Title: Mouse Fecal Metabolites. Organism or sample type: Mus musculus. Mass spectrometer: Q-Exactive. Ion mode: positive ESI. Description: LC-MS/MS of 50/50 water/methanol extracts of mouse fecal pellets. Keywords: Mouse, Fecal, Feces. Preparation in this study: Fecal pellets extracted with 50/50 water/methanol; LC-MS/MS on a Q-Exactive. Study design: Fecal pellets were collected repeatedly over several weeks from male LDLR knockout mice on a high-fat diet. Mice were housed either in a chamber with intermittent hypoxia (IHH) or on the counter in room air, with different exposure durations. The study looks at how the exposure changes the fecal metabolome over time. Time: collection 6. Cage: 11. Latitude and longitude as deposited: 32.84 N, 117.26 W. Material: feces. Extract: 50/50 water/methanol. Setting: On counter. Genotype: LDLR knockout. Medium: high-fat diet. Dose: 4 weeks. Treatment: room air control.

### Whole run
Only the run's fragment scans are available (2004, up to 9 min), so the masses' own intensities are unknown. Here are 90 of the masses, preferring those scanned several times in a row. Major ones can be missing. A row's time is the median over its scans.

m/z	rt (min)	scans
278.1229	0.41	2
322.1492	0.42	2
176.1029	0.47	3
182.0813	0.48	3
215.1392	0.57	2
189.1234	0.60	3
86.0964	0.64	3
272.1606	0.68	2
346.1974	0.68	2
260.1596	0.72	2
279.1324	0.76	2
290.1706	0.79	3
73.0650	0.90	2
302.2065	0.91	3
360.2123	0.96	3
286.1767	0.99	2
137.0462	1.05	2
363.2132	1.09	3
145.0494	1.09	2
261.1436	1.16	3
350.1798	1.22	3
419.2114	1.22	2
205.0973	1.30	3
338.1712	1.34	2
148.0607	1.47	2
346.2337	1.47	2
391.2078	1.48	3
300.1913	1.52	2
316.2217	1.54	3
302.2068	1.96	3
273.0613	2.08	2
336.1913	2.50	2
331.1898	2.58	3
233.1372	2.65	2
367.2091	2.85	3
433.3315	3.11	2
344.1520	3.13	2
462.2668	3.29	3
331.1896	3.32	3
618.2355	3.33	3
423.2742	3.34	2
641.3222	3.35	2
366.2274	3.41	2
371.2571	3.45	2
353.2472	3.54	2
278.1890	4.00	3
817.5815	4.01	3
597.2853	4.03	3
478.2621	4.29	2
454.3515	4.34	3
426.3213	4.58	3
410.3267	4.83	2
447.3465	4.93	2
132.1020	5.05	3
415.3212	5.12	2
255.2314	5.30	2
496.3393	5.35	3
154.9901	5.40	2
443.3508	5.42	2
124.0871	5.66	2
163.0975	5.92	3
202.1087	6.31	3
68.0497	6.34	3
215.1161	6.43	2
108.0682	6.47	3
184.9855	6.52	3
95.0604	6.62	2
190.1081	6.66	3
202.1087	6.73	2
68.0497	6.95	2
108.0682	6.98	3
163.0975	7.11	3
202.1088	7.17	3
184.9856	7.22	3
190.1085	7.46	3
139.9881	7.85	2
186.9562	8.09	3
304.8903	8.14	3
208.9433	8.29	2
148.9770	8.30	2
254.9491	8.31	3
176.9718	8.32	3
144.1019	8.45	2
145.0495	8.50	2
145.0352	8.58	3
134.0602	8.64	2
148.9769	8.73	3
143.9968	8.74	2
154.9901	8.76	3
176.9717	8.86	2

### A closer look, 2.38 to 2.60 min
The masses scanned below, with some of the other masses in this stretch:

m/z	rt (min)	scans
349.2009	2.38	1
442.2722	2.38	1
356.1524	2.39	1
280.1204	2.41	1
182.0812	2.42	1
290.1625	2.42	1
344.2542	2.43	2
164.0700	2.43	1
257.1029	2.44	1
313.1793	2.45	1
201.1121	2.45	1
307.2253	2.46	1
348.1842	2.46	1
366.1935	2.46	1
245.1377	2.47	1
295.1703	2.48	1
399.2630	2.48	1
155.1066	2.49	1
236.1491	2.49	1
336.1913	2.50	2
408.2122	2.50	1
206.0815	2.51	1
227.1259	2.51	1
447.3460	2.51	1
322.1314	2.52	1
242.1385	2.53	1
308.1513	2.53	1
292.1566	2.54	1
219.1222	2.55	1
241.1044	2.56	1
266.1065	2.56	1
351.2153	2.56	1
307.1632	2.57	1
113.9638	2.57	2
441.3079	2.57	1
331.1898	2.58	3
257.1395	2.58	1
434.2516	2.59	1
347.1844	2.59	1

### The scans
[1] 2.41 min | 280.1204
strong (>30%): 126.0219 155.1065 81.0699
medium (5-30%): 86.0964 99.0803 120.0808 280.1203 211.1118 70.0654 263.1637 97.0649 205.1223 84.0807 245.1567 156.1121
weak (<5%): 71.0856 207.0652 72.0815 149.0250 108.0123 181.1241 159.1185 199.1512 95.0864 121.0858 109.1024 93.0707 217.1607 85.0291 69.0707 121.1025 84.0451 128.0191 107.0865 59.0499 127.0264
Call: Ion C11H22NO5S+, likely [M+H]+ of C11H21NO5S; structure open.
Fragment ions: 70.0654 = C4H8N+; 71.0856 = C5H11+; 81.0699 = C6H9+ (loss of C5H13NO5S); 84.0807 = C5H10N+ (loss of C6H12O5S); 86.0964 = C5H12N+ (loss of C6H10O5S); 97.0649 = C6H9O+ (loss of C5H13NO4S); 99.0803 = C6H11O+ (loss of C5H11NO4S); 120.0808 = C8H10N+; 126.0219 = C2H8NO3S+ (loss of C9H14O2); 155.1065 = C9H15O2+ (loss of C2H7NO3S); 280.1203 = C11H22NO5S+ (precursor)

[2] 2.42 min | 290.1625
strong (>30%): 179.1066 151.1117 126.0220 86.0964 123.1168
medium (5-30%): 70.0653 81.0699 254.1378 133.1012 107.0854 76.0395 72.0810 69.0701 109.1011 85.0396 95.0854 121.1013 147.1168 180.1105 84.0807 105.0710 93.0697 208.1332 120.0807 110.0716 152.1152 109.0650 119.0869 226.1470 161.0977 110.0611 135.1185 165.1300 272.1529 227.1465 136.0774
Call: By mass alone: 147.1168 C11H15+, 133.1012 C10H13+, 123.1168 C9H15+, 121.1013 C9H13+, 120.0807 C8H10N+, 110.0611 C6H8NO+, 109.1011 C8H13+, 107.0854 C8H11+, 105.0710 C8H9+, 95.0854 C7H11+, 93.0697 C7H9+, 86.0964 C5H12N+, 85.0396 C3H5N2O+, 84.0807 C5H10N+, 81.0699 C6H9+, 76.0395 C2H6NO2+, 72.0810 C4H10N+, 70.0653 C4H8N+, 69.0701 C5H9+. Commonly read as 86.0964 (leucine or isoleucine immonium), 70.0653 (proline immonium), though other structures fit. No formula scored well. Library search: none.

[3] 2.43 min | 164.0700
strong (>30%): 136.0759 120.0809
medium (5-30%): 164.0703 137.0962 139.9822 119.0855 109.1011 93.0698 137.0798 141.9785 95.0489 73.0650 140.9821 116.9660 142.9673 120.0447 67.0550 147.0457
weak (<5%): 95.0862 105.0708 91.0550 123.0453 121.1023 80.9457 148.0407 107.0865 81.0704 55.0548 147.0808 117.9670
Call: Tentatively Tyrosine, NC(Cc1ccc(O)cc1)C(=O)O or a related isomer (C9H11NO3, [M+H-H2O]+).
Chance of each structure for C9H11NO3 [M+H-H2O]+: Tyrosine, NC(Cc1ccc(O)cc1)C(=O)O 0.07; 3-Hydroxyphenylalanine, NC(Cc1cccc(O)c1)C(=O)O 0.03; other 0.90
Fragment ions: 67.0550 = C5H7+ (loss of C4H3NO2); 91.0550 = C7H7+ (loss of C2H3NO2); 93.0698 = C7H9+ (loss of C2HNO2); 95.0489 = C6H7O+ (loss of C3H3NO); 105.0708 = C8H9+ (loss of CHNO2); 120.0447 = C7H6NO+ (loss of C2H4O); 120.0809 = C8H10N+ (loss of CO2); 136.0759 = C8H10NO+ (loss of CO); 164.0703 = C9H10NO2+ (precursor)

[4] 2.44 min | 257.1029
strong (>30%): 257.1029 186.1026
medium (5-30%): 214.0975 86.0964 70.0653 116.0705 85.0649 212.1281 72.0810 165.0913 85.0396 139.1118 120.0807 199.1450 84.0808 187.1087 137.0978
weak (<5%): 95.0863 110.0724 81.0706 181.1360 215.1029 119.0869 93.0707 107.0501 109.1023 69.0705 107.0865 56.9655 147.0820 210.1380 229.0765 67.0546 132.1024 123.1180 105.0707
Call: [M+H]+ of C13H12N4O2; best candidate, uncertain: Lumiflavin, Cc1cc2nc3c(O)nc(=O)nc-3n(C)c2cc1C.
Chance of each structure for C13H12N4O2 [M+H]+: Lumiflavin, Cc1cc2nc3c(O)nc(=O)nc-3n(C)c2cc1C 0.59; 1,7,8-trimethylbenzo[g]pteridine-2,4-dione, Cc1cc2nc3c(=O)[nH]c(=O)n(C)c3nc2cc1C 0.03; 8,9,10-trimethylbenzo[g]pteridine-2,4-dione, Cc1ccc2nc3c(=O)[nH]c(=O)nc-3n(C)c2c1C 0.03; other 0.35
Fragment ions: 67.0546 = C5H7+ (loss of C8H6N4O2); 69.0705 = C5H9+ (loss of C8H4N4O2); 70.0653 = C4H8N+ (loss of C9H5N3O2); 81.0706 = C6H9+ (loss of C7H4N4O2); 85.0396 = C3H5N2O+ (loss of C10H8N2O); 85.0649 = C5H9O+ (loss of C8H4N4O); 93.0707 = C7H9+ (loss of C6H4N4O2); 105.0707 = C8H9+ (loss of C5H4N4O2); 107.0501 = C7H7O+ (loss of C6H6N4O); 120.0807 = C8H10N+ (loss of C5H3N3O2); 186.1026 = C11H12N3+ (loss of C2HNO2); 214.0975 = C12H12N3O+ (loss of HNCO); 257.1029 = C13H13N4O2+ (precursor)

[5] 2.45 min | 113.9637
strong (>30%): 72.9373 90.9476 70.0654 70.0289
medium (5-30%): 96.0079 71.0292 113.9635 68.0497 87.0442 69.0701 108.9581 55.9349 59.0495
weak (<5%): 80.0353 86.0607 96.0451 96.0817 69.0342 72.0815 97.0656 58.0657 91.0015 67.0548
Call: Reads as iron adduct ion (FeC2H4NO+).

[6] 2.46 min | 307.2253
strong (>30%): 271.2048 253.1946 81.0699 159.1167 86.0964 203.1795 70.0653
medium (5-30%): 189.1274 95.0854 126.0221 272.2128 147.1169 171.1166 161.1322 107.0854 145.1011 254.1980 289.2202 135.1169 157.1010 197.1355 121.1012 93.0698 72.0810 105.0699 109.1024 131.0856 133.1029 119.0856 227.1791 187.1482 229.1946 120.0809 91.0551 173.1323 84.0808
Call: Mass differences fit 2 H2O to 271.2048, 3 H2O to 253.1946. By mass alone: 173.1323 C13H17+, 161.1322 C12H17+, 159.1167 C12H15+, 147.1169 C11H15+, 145.1011 C11H13+, 135.1169 C10H15+, 131.0856 C10H11+, 121.1012 C9H13+, 119.0856 C9H11+, 109.1024 C8H13+, 107.0854 C8H11+, 105.0699 C8H9+, 95.0854 C7H11+, 93.0698 C7H9+, 91.0551 C7H7+, 86.0964 C5H12N+, 84.0808 C5H10N+, 81.0699 C6H9+, 72.0810 C4H10N+, 70.0653 C4H8N+. Commonly read as 86.0964 (leucine or isoleucine immonium), 70.0653 (proline immonium), though other structures fit. No formula scored well. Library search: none.

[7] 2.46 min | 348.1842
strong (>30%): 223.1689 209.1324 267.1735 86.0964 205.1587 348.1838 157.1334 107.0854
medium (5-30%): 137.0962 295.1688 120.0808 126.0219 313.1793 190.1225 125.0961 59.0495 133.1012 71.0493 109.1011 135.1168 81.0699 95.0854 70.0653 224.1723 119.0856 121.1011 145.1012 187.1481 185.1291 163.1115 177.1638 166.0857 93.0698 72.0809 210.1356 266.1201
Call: Ion C16H30NO5S+, likely [M+H]+ of C16H29NO5S; structure open. A better scan would help confirm this.
Fragment ions: 59.0495 = C3H7O+; 70.0653 = C4H8N+; 71.0493 = C4H7O+; 72.0809 = C4H10N+; 81.0699 = C6H9+; 86.0964 = C5H12N+; 93.0698 = C7H9+; 95.0854 = C7H11+; 107.0854 = C8H11+; 109.1011 = C8H13+; 119.0856 = C9H11+; 120.0808 = C8H10N+; 121.1011 = C9H13+; 125.0961 = C8H13O+; 126.0219 = C2H8NO3S+; 133.1012 = C10H13+; 135.1168 = C10H15+; 137.0962 = C9H13O+; 145.1012 = C11H13+; 163.1115 = C11H15O+; 166.0857 = C9H12NO2+; 177.1638 = C13H21+ (loss of C3H9NO5S); 187.1481 = C14H19+; 190.1225 = C12H16NO+; 205.1587 = C14H21O+; 223.1689 = C14H23O2+ (loss of C2H7NO3S); 266.1201 = C14H20NO2S+; 348.1838 = C16H30NO5S+ (precursor)

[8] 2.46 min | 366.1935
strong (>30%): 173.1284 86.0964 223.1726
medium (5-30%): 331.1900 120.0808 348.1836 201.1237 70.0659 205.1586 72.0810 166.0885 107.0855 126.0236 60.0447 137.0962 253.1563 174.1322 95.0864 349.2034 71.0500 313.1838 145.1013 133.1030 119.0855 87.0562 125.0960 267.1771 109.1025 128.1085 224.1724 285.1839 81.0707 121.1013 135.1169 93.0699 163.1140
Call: Best ion formula, uncertain: C16H32NO6S+. Another ion of the same compound would help confirm this.
Fragment ions: 60.0447 = C2H6NO+; 70.0659 = C4H8N+; 71.0500 = C4H7O+; 72.0810 = C4H10N+; 81.0707 = C6H9+; 86.0964 = C5H12N+; 93.0699 = C7H9+; 95.0864 = C7H11+; 107.0855 = C8H11+; 119.0855 = C9H11+; 120.0808 = C8H10N+; 121.1013 = C9H13+; 125.0960 = C8H13O+; 135.1169 = C10H15+; 137.0962 = C9H13O+; 145.1013 = C11H13+; 163.1140 = C8H19OS+; 166.0885 = C6H16NO2S+; 205.1586 = C14H21O+; 348.1836 = C16H30NO5S+ (loss of H2O)

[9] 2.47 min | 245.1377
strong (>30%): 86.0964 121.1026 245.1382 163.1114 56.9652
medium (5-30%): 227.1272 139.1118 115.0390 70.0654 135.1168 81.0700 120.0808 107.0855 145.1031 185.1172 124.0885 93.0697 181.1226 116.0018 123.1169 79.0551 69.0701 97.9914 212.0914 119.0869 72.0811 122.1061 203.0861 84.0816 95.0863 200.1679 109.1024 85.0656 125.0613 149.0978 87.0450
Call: Mass differences fit H2O to 227.1272, C2H4O2 to 185.1172, CH2O2 + H2O to 181.1226. By mass alone: 135.1168 C10H15+, 123.1169 C9H15+, 120.0808 C8H10N+, 115.0390 C5H7O3+, 107.0855 C8H11+, 95.0863 C7H11+, 93.0697 C7H9+, 87.0450 C4H7O2+, 86.0964 C5H12N+, 85.0656 C5H9O+, 84.0816 C5H10N+, 81.0700 C6H9+, 79.0551 C6H7+, 72.0811 C4H10N+, 70.0654 C4H8N+, 69.0701 C5H9+. Commonly read as 120.0808 (phenylalanine immonium), 86.0964 (leucine or isoleucine immonium), 70.0654 (proline immonium), though other structures fit. No formula scored well. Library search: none.

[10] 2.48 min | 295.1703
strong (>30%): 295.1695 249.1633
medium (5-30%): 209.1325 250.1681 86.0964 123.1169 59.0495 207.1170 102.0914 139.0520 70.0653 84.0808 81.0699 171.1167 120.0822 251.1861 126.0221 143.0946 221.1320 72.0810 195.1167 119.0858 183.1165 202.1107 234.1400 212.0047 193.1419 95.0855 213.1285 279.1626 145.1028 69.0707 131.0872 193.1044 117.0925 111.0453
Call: By mass alone: 171.1167 C13H15+, 123.1169 C9H15+, 119.0858 C9H11+, 111.0453 C6H7O2+, 95.0855 C7H11+, 86.0964 C5H12N+, 84.0808 C5H10N+, 81.0699 C6H9+, 72.0810 C4H10N+, 70.0653 C4H8N+, 69.0707 C5H9+, 59.0495 C3H7O+. Commonly read as 86.0964 (leucine or isoleucine immonium), 84.0808 (lysine or pipecolate immonium), 70.0653 (proline immonium), though other structures fit. No formula scored well. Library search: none.

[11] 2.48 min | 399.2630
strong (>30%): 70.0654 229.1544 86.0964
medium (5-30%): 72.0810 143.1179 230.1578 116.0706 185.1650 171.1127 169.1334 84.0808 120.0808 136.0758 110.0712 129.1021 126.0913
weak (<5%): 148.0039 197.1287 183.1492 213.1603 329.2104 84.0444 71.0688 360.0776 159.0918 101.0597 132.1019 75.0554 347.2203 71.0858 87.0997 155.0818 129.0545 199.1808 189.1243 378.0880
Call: Ion C19H35N4O5+, likely [M+H]+ of C19H34N4O5; structure open. A better scan would help confirm this.
Chance of each structure for C19H34N4O5 [M+H]+: CCC(C)C(NC(=O)CN)C(=O)NC(C(=O)N1CCCC1C(=O)O)C(C)CC (in silico) 0.05; CCC(C)C(NC(=O)CN)C(=O)NC(CC(C)C)C(=O)N1CCCC1C(=O)O (in silico) 0.05; other 0.90
Fragment ions: 70.0654 = C4H8N+; 72.0810 = C4H10N+; 84.0444 = C4H6NO+; 84.0808 = C5H10N+; 86.0964 = C5H12N+; 110.0712 = C5H8N3+; 116.0706 = C5H10NO2+; 120.0808 = C8H10N+; 126.0913 = C7H12NO+; 129.1021 = C6H13N2O+; 136.0758 = C8H10NO+; 143.1179 = C7H15N2O+; 169.1334 = C9H17N2O+; 171.1127 = C8H15N2O2+; 183.1492 = C10H19N2O+; 185.1650 = C10H21N2O+; 197.1287 = C10H17N2O2+; 213.1603 = C11H21N2O2+ (loss of C8H14N2O3); 229.1544 = C11H21N2O3+ (loss of C8H14N2O2)

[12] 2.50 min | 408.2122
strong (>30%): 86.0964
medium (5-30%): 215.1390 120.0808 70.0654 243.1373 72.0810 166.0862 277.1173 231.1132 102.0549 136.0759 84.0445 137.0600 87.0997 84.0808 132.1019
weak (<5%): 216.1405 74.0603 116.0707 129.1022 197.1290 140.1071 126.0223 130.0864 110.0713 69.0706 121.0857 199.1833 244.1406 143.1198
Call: Tentatively Ile-Glu-Phe, CCC(C)C(N)C(=O)NC(CCC(=O)O)C(=O)NC(Cc1ccccc1)C(=O)O or a related isomer (C20H29N3O6, [M+H]+).
Chance of each structure for C20H29N3O6 [M+H]+: Ile-Glu-Phe, CCC(C)C(N)C(=O)NC(CCC(=O)O)C(=O)NC(Cc1ccccc1)C(=O)O 0.34; Leu-Glu-Phe, CC(C)CC(N)C(=O)NC(CCC(=O)O)C(=O)NC(Cc1ccccc1)C(=O)O 0.09; Glu-Ile-Phe, CCC(C)C(NC(=O)C(N)CCC(=O)O)C(=O)NC(Cc1ccccc1)C(=O)O 0.04; other 0.53
Fragment ions: 70.0654 = C4H8N+; 72.0810 = C4H10N+; 74.0603 = C3H8NO+; 84.0445 = C4H6NO+; 84.0808 = C5H10N+; 86.0964 = C5H12N+; 102.0549 = C4H8NO2+; 116.0707 = C5H10NO2+; 120.0808 = C8H10N+; 132.1019 = C6H14NO2+; 136.0759 = C8H10NO+; 137.0600 = C8H9O2+; 166.0862 = C9H12NO2+; 215.1390 = C10H19N2O3+ (loss of C10H11NO3); 231.1132 = C13H15N2O2+ (loss of C7H15NO4); 243.1373 = C16H19O2+ (loss of C4H11N3O4); 277.1173 = C14H17N2O4+ (loss of C6H13NO2)

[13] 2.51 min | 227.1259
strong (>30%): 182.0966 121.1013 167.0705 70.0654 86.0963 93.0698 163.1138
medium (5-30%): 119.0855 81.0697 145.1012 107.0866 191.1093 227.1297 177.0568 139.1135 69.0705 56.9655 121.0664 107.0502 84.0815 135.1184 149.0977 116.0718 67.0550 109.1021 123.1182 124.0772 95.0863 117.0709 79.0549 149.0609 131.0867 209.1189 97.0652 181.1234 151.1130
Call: By mass alone: 121.1013 C9H13+, 119.0855 C9H11+, 93.0698 C7H9+, 86.0963 C5H12N+, 84.0815 C5H10N+, 81.0697 C6H9+, 70.0654 C4H8N+, 69.0705 C5H9+. Commonly read as 86.0963 (leucine or isoleucine immonium), 84.0815 (lysine or pipecolate immonium), 70.0654 (proline immonium), though other structures fit. No formula scored well. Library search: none.

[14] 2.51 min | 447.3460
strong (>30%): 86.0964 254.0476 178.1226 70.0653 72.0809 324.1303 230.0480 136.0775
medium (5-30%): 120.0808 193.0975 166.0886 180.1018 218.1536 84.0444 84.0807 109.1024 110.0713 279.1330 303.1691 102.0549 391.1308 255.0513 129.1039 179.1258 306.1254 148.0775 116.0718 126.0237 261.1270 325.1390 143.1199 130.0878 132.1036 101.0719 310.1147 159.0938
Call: By mass alone: 120.0808 C8H10N+, 116.0718 C5H10NO2+, 109.1024 C8H13+, 102.0549 C4H8NO2+, 101.0719 C4H9N2O+, 86.0964 C5H12N+, 84.0807 C5H10N+, 84.0444 C4H6NO+, 72.0809 C4H10N+, 70.0653 C4H8N+. Commonly read as 120.0808 (phenylalanine immonium), 86.0964 (leucine or isoleucine immonium), 84.0807 (lysine or pipecolate immonium), though other structures fit. No formula scored well. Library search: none.

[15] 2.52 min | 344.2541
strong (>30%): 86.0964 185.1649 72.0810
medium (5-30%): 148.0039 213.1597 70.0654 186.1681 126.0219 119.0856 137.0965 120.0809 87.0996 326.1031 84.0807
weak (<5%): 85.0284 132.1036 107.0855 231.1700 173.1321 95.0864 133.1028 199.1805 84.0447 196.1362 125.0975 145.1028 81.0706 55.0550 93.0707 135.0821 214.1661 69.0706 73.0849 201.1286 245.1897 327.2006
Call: Ion C17H34N3O4+, likely [M+H]+ of C17H33N3O4; structure open. Class: Polypeptides.
Chance of each structure for C17H33N3O4 [M+H]+: Val-Ile-Ile, CCC(C)C(NC(=O)C(NC(=O)C(N)C(C)C)C(C)CC)C(=O)O 0.06; Val-Ile-Leu, CCC(C)C(NC(=O)C(N)C(C)C)C(=O)NC(CC(C)C)C(=O)O 0.04; Val-Leu-Ile, CCC(C)C(NC(=O)C(CC(C)C)NC(=O)C(N)C(C)C)C(=O)O 0.03; other 0.87
Fragment ions: 70.0654 = C4H8N+; 72.0810 = C4H10N+; 84.0807 = C5H10N+; 85.0284 = C4H5O2+; 86.0964 = C5H12N+; 107.0855 = C8H11+; 119.0856 = C9H11+; 120.0809 = C8H10N+; 137.0965 = C9H13O+; 173.1321 = C13H17+; 185.1649 = C10H21N2O+ (loss of C7H13NO3); 213.1597 = C11H21N2O2+ (loss of C6H13NO2); 231.1700 = C11H23N2O3+ (loss of C6H11NO)

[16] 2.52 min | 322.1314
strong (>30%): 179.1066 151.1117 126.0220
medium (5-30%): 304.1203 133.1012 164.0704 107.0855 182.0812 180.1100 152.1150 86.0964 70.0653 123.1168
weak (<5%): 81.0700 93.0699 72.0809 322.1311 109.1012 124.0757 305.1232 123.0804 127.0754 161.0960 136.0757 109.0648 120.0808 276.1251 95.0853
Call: Best ion formula, uncertain: C13H24NO6S+.
Fragment ions: 70.0653 = C4H8N+; 72.0809 = C4H10N+; 81.0700 = C6H9+; 86.0964 = C5H12N+; 93.0699 = C7H9+; 107.0855 = C8H11+; 123.1168 = C9H15+ (loss of C4H9NO6S); 126.0220 = C2H8NO3S+ (loss of C11H16O3); 133.1012 = C10H13+; 151.1117 = C10H15O+ (loss of C3H9NO5S); 164.0704 = C9H10NO2+; 179.1066 = C11H15O2+; 182.0812 = C9H12NO3+; 304.1203 = C13H22NO5S+ (loss of H2O); 322.1311 = C13H24NO6S+ (precursor)

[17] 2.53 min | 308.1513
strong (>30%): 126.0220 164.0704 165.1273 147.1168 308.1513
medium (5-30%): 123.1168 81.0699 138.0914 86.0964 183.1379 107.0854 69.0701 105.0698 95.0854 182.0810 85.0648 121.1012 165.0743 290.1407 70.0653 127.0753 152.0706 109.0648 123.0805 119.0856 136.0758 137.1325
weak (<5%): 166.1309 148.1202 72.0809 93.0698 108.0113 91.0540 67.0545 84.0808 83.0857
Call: Ion C13H26NO5S+, likely [M+H]+ of C13H25NO5S; structure open.
Fragment ions: 69.0701 = C5H9+; 70.0653 = C4H8N+; 72.0809 = C4H10N+; 81.0699 = C6H9+; 85.0648 = C5H9O+; 86.0964 = C5H12N+; 93.0698 = C7H9+; 95.0854 = C7H11+; 105.0698 = C8H9+; 107.0854 = C8H11+; 109.0648 = C7H9O+; 119.0856 = C9H11+; 121.1012 = C9H13+; 123.0805 = C8H11O+; 123.1168 = C9H15+ (loss of C4H11NO5S); 126.0220 = C2H8NO3S+ (loss of C11H18O2); 127.0753 = C7H11O2+ (loss of C6H15NO3S); 136.0758 = C8H10NO+; 137.1325 = C10H17+ (loss of C3H9NO5S); 138.0914 = C8H12NO+; 147.1168 = C11H15+; 152.0706 = C8H10NO2+; 164.0704 = C9H10NO2+; 165.1273 = C11H17O+; 183.1379 = C11H19O2+ (loss of C2H7NO3S); 290.1407 = C13H24NO4S+ (loss of H2O); 308.1513 = C13H26NO5S+ (precursor)

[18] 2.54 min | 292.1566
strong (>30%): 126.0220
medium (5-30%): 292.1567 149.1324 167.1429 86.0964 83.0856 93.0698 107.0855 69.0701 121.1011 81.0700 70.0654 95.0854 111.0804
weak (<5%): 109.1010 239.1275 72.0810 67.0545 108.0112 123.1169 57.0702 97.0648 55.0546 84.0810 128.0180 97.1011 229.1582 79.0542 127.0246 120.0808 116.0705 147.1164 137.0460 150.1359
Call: A weak lead: FA 11:1 amide of taurine, C13H25NO4S, [M+H]+.
Fragment ions: 69.0701 = C5H9+; 70.0654 = C4H8N+; 72.0810 = C4H10N+; 81.0700 = C6H9+; 83.0856 = C6H11+; 86.0964 = C5H12N+; 93.0698 = C7H9+; 95.0854 = C7H11+ (loss of C6H15NO4S); 107.0855 = C8H11+; 109.1010 = C8H13+ (loss of C5H13NO4S); 111.0804 = C7H11O+ (loss of C6H15NO3S); 121.1011 = C9H13+; 126.0220 = C2H8NO3S+ (loss of C11H18O); 149.1324 = C11H17+; 167.1429 = C11H19O+ (loss of C2H7NO3S); 292.1567 = C13H26NO4S+ (precursor)

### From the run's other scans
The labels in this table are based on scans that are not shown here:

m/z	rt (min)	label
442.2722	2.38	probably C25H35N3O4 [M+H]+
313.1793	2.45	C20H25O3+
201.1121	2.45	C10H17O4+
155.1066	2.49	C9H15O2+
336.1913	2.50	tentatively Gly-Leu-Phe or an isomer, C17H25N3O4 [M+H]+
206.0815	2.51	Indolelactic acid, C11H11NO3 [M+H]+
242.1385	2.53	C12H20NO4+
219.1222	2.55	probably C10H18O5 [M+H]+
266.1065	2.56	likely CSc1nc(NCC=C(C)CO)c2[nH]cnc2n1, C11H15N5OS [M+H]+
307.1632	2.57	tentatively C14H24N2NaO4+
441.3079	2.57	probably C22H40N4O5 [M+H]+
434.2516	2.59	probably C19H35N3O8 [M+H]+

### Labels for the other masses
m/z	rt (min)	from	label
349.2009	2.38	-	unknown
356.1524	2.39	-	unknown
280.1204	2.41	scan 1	probably C11H21NO5S [M+H]+
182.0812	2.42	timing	probably [M+H]+ of the molecule that gives 164.0700 (tentatively Tyrosine or an isomer)
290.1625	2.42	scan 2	unknown
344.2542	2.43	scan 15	probably C17H33N3O4 [M+H]+
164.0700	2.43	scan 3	tentatively Tyrosine or an isomer, C9H11NO3 [M+H-H2O]+
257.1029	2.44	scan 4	tentatively Lumiflavin, C13H12N4O2 [M+H]+
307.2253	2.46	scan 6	unknown
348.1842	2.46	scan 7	probably C16H29NO5S [M+H]+
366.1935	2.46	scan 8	tentatively C16H32NO6S+
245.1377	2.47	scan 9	unknown
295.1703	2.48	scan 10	unknown
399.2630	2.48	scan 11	probably C19H34N4O5 [M+H]+
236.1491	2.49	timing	probably [M+NH4]+ of the molecule that gives 219.1222 (C10H18O5)
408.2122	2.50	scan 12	tentatively Ile-Glu-Phe or an isomer, C20H29N3O6 [M+H]+
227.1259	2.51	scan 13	unknown
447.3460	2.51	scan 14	unknown
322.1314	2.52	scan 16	tentatively C13H24NO6S+
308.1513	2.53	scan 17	probably C13H25NO5S [M+H]+
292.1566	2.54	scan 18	tentatively FA 11:1 amide of taurine, C13H25NO4S [M+H]+
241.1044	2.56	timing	probably [M+Na]+ of the molecule that gives 219.1222 (C10H18O5)
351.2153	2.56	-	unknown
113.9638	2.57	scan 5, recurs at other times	probably an iron adduct ion (perhaps background, or a peak's tail)
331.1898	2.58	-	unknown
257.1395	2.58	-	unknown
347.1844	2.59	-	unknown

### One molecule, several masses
- At 2.43 min, 2 masses probably come from one molecule, tentatively Tyrosine or an isomer (C9H11NO3): 164.0700 [M+H-H2O]+ and 182.0812 [M+H]+.
- At 2.55 min, 3 masses probably come from one molecule, C10H18O5: 219.1222 [M+H]+, 241.1044 [M+Na]+ and 236.1491 [M+NH4]+.